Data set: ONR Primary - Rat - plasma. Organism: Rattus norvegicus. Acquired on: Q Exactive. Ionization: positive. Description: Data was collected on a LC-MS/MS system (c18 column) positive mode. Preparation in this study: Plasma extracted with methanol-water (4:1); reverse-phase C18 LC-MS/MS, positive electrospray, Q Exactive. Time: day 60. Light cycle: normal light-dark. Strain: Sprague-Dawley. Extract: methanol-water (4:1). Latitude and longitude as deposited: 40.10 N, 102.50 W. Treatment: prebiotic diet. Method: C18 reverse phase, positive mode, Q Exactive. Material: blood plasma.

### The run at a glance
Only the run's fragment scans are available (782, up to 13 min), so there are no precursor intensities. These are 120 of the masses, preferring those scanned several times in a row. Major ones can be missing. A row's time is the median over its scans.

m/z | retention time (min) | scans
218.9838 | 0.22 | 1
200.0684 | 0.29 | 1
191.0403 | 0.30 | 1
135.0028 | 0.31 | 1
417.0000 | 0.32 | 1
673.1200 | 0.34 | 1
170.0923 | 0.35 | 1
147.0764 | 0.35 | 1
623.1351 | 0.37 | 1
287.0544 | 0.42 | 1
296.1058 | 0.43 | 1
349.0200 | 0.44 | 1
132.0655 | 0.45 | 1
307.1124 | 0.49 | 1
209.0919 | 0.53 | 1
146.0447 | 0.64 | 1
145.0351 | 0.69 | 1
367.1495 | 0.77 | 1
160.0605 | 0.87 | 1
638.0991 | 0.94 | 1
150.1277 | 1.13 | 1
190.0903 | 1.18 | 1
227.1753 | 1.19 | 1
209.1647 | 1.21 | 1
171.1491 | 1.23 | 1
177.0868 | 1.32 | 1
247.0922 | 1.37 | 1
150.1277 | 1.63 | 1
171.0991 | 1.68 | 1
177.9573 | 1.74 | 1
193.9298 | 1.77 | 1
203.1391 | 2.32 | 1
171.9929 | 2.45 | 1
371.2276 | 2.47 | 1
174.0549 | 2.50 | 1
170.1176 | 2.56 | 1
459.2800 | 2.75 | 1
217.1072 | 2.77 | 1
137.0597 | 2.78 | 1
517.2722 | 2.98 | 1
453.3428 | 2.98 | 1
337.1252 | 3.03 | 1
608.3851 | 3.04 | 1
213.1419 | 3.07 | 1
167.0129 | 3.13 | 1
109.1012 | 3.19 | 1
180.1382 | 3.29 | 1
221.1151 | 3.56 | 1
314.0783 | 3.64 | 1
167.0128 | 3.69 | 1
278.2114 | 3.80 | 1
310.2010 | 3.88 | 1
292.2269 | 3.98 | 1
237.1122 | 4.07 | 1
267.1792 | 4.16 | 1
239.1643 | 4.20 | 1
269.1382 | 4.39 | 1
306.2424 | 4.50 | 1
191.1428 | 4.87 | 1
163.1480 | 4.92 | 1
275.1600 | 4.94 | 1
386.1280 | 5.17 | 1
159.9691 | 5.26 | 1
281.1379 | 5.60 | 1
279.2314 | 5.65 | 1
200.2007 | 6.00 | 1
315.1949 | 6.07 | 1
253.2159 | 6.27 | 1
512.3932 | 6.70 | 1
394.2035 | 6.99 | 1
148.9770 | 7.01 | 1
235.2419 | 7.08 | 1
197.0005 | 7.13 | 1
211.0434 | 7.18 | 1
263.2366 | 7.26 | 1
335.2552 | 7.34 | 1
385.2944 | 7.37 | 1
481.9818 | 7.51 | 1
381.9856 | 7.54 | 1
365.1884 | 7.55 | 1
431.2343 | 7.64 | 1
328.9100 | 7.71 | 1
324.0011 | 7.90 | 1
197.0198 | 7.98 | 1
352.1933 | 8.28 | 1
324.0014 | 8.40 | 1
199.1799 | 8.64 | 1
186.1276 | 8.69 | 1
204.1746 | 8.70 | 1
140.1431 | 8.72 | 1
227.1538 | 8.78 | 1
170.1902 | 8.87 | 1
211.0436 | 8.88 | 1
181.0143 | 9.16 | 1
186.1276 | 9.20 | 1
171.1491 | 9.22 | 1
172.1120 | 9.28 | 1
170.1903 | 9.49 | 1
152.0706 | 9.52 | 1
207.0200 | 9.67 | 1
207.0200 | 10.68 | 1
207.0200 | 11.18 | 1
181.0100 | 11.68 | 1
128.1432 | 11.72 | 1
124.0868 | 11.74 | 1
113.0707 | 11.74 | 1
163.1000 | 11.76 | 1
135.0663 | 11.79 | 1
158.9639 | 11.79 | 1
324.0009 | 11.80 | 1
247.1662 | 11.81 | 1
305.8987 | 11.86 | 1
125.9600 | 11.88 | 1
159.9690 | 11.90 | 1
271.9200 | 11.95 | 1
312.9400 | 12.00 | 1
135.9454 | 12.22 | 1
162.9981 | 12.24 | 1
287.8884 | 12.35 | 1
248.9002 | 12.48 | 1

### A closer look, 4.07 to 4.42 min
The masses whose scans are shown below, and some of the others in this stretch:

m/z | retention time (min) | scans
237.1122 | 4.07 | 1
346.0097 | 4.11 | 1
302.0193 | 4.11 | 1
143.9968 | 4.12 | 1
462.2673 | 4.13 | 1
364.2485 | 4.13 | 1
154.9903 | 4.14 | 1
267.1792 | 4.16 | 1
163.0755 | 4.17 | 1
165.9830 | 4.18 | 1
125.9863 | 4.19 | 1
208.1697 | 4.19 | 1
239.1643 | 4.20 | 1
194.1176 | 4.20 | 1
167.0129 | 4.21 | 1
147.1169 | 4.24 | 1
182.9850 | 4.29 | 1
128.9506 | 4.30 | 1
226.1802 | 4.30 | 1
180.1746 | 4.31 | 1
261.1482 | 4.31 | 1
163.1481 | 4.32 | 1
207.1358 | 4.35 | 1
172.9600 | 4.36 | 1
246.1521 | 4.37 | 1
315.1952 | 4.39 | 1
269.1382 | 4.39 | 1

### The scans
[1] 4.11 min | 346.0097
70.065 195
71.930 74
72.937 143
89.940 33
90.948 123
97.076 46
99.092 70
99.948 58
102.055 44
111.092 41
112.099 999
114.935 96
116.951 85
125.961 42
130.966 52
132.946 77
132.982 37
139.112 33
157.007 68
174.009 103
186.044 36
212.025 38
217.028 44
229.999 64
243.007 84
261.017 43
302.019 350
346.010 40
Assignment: Probably not a sample metabolite as such: iron adduct ion, FeC10H14N2O8+. Confidence 0.67.

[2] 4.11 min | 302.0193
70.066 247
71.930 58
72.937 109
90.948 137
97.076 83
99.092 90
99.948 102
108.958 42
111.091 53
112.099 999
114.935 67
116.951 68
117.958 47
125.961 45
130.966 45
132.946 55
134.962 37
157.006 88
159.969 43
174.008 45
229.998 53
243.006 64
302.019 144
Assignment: Not annotated.

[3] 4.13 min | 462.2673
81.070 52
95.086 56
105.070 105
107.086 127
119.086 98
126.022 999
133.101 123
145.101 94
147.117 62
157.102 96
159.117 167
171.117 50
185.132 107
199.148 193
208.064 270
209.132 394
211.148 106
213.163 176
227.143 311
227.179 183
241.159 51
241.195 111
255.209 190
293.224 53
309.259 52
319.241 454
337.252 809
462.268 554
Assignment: Ion formula probably C26H40NO4S+. Confidence 0.64.
Peak assignments:
81.070 = C6H9+
95.086 = C7H11+
105.070 = C8H9+
107.086 = C8H11+
119.086 = C9H11+
126.022 = C2H8NO3S+
133.101 = C10H13+
145.101 = C11H13+
147.117 = C11H15+
157.102 = C12H13+
159.117 = C12H15+
171.117 = C13H15+
185.132 = C14H17+
199.148 = C15H19+
208.064 = C7H14NO4S+
209.132 = C16H17+
211.148 = C16H19+
227.143 = C16H19O+
227.179 = C17H23+
241.159 = C17H21O+
241.195 = C18H25+
309.259 = C23H33+ (loss of C3H7NO4S)
319.241 = C24H31+
337.252 = C24H33O+ (loss of C2H7NO3S)
462.268 = precursor

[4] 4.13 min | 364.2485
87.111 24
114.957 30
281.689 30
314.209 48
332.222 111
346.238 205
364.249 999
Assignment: Ion C21H34NO4+, likely [M+H]+ of C21H33NO4; structure open. Confidence 0.96. Class: Prenol lipids.
Peak assignments:
332.222 = C20H30NO3+ (loss of CH4O)
346.238 = C21H32NO3+ (loss of H2O)
364.249 = precursor
Structure candidates for C21H33NO4 [M+H]+, most likely first:
6% CCN1CC2CCC(OC)C34C2CC(C13)C1(O)CC(O)C2CC4C1C2O (in silico)
5% COC1CC2(O)C3CC4C5(C)CCC(O)C4(C4CC1C(O)C42)C3N(C)C5 (in silico)
89% none of these

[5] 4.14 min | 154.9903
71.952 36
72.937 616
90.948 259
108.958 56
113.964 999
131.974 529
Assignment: Reads as inorganic or metal-containing ion. Confidence 0.80.

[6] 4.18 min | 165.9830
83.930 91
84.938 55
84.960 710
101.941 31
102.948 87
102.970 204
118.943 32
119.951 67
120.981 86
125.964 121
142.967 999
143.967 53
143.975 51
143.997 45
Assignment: Reads as inorganic or metal-containing ion. Confidence 0.80.

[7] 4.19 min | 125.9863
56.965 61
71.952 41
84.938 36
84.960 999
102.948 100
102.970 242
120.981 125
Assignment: Reads as inorganic or metal-containing ion. Confidence 0.80.

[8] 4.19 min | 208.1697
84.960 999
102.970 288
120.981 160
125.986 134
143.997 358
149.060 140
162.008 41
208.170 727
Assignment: Ion formula probably C13H22NO+. Another ion of the same compound would help confirm this. Some main peaks are unassigned, so the spectrum may be mixed.

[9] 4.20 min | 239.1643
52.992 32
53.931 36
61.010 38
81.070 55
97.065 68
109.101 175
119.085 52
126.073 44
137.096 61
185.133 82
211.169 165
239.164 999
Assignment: Ion formula probably C14H23O3+. Confidence 0.89.
Peak assignments:
81.070 = C6H9+ (loss of C8H14O3)
97.065 = C6H9O+ (loss of C8H14O2)
109.101 = C8H13+ (loss of C6H10O3)
119.085 = C9H11+ (loss of C5H12O3)
137.096 = C9H13O+ (loss of C5H10O2)
185.133 = C14H17+ (loss of 3 H2O)
211.169 = C13H23O2+ (loss of CO)
239.164 = precursor
Structure candidates, most likely first:
6% CC(C)(O)C(=O)CCC1(C)OC2(C)CCC1C2O as [M+H-H2O]+ (in silico)
6% 10-oxatricyclo[5.2.1.02,6]decan-8-yl 2-methylbutanoate, CCC(C)C(=O)OC1CC2OC1C1CCCC21 as [M+H]+
88% none of these

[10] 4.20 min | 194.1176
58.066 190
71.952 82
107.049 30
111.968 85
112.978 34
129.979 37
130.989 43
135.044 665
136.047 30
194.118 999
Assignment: Ion C11H16NO2+, likely [M]+ of C11H16NO2; structure open. Confidence 0.81.
Peak assignments:
58.066 = C3H8N+ (loss of C8H8O2)
107.049 = C7H7O+ (loss of C4H9NO)
135.044 = C8H7O2+ (loss of C3H9N)
194.118 = precursor
Structure candidates for C11H16NO2 [M]+, most likely first:
48% (4-carboxyphenyl)methyl-trimethylazanium, C[N+](C)(C)Cc1ccc(C(=O)O)cc1
3% (3-carboxyphenyl)methyl-trimethylazanium, C[N+](C)(C)Cc1cccc(C(=O)O)c1
49% none of these

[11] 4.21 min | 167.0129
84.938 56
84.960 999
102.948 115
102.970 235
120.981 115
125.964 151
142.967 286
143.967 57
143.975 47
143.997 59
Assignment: Reads as inorganic or metal-containing ion. Confidence 0.80.

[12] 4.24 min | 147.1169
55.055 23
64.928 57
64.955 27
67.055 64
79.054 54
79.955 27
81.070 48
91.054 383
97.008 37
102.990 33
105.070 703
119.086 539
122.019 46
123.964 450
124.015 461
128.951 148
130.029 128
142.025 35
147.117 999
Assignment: Ion formula probably C11H15+. This scan alone may not settle the call. Confidence 0.87.
Peak assignments:
67.055 = C5H7+ (loss of C6H8)
79.054 = C6H7+ (loss of C5H8)
81.070 = C6H9+ (loss of C5H6)
91.054 = C7H7+ (loss of C4H8)
105.070 = C8H9+ (loss of C3H6)
119.086 = C9H11+ (loss of C2H4)
147.117 = precursor

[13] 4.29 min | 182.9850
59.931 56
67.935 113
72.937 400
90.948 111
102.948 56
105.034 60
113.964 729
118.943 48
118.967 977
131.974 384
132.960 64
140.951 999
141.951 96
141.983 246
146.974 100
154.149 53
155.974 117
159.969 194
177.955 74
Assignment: Reads as inorganic or metal-containing ion. Confidence 0.80.

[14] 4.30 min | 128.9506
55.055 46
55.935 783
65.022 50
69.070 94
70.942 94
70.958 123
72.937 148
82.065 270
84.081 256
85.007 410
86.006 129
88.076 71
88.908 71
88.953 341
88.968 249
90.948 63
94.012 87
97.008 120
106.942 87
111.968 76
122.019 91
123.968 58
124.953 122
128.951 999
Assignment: Probably not a sample metabolite as such: iron adduct ion, FeC2H3NO2+. Confidence 0.97.

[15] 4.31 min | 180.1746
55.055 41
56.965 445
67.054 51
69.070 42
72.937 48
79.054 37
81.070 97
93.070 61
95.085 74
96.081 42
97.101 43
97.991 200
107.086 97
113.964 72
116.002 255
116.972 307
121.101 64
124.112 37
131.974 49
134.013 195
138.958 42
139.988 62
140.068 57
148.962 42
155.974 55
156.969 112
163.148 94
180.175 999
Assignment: The ion is C12H22N+. This scan alone may not settle the call. Some main peaks are unassigned, so the spectrum may be mixed.

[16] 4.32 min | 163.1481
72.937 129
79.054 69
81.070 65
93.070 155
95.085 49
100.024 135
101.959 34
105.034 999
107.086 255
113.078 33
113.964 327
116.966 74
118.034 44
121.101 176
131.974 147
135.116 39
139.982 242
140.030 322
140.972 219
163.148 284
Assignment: The ion is C12H19+. This scan alone may not settle the call. Some main peaks are unassigned, so the spectrum may be mixed.

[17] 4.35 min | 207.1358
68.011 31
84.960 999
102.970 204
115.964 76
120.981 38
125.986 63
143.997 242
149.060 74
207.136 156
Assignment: The ion is C11H20NaO2+. Another ion of the same compound would help confirm this. Some main peaks are unassigned, so the spectrum may be mixed.

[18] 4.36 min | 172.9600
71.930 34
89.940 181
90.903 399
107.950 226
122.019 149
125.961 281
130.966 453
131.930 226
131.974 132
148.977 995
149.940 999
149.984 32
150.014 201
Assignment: Reads as inorganic or metal-containing ion. Confidence 0.80.

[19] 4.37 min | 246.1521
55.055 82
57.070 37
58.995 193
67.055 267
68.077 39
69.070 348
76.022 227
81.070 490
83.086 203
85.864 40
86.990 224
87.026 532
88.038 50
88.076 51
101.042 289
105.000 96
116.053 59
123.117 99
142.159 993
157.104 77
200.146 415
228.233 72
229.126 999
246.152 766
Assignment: Likely 2-octyl-1,3-thiazolidine-4-carboxylic acid, CCCCCCCCC1NC(C(=O)O)CS1 (C12H23NO2S, [M+H]+). Confidence 0.70. Class: Carboxylic acids and derivatives.
Peak assignments:
55.055 = C4H7+ (loss of C8H17NO2S)
58.995 = C2H3S+ (loss of C10H21NO2)
67.055 = C5H7+ (loss of C7H17NO2S)
69.070 = C5H9+ (loss of C7H15NO2S)
76.022 = C2H6NS+ (loss of C10H18O2)
81.070 = C6H9+ (loss of C6H15NO2S)
83.086 = C6H11+ (loss of C6H13NO2S)
86.990 = C3H3OS+ (loss of C9H21NO)
87.026 = C4H7S+ (loss of C8H17NO2)
88.038 = C3H6NO2+ (loss of C9H18S)
88.076 = C4H10NO+ (loss of C8H14OS)
101.042 = C5H9S+ (loss of C7H15NO2)
105.000 = C3H5O2S+ (loss of C9H19N)
116.053 = C5H10NS+ (loss of C7H14O2)
123.117 = C9H15+ (loss of C3H9NO2S)
142.159 = C9H20N+ (loss of C3H4O2S)
157.104 = C9H17S+ (loss of C3H7NO2)
200.146 = C11H22NS+ (loss of CH2O2)
229.126 = C12H21O2S+ (loss of NH3)
246.152 = precursor
Structure candidates for C12H23NO2S [M+H]+, most likely first:
70% 2-octyl-1,3-thiazolidine-4-carboxylic acid, CCCCCCCCC1NC(C(=O)O)CS1
30% none of these

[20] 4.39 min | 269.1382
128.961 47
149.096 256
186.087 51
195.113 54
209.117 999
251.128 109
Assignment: The ion is C14H21O5+. Confidence 0.99.
Peak assignments:
149.096 = C10H13O+ (loss of C4H8O4)
209.117 = C12H17O3+ (loss of C2H4O2)
251.128 = C14H19O4+ (loss of H2O)

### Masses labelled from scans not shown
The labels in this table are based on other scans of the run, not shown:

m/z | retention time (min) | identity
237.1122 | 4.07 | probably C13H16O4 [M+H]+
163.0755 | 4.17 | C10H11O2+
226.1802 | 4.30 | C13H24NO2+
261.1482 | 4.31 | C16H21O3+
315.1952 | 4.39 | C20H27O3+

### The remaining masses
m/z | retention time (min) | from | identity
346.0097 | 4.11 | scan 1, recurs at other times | probably an iron adduct ion (perhaps background, or a peak's tail)
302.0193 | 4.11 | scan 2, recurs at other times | not assigned (perhaps background, or a peak's tail)
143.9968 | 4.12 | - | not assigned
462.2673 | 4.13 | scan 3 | tentatively C26H40NO4S+
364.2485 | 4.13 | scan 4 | probably C21H33NO4 [M+H]+
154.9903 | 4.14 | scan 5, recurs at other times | probably an inorganic or metal-containing ion (perhaps background, or a peak's tail)
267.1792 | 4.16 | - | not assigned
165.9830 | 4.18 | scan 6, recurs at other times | probably an inorganic or metal-containing ion (perhaps background, or a peak's tail)
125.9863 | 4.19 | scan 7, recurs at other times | probably an inorganic or metal-containing ion (perhaps background, or a peak's tail)
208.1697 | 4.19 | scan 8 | tentatively C13H22NO+ (the spectrum may be mixed)
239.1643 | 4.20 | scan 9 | tentatively C14H23O3+
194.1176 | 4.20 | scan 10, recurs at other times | probably C11H16NO2 [M]+ (perhaps background, or a peak's tail)
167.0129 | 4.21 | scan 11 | probably an inorganic or metal-containing ion
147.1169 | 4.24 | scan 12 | tentatively C11H15+
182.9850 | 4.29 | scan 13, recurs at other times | probably an inorganic or metal-containing ion (perhaps background, or a peak's tail)
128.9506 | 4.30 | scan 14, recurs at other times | probably an iron adduct ion (perhaps background, or a peak's tail)
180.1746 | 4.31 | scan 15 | probably C12H22N+ (the spectrum may be mixed)
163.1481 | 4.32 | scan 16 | probably C12H19+ (the spectrum may be mixed)
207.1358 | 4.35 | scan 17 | probably C11H20NaO2+ (the spectrum may be mixed)
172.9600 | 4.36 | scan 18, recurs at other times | probably an inorganic or metal-containing ion (perhaps background, or a peak's tail)
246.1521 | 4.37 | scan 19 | likely 2-octyl-1,3-thiazolidine-4-carboxylic acid, C12H23NO2S [M+H]+
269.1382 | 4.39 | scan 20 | C14H21O5+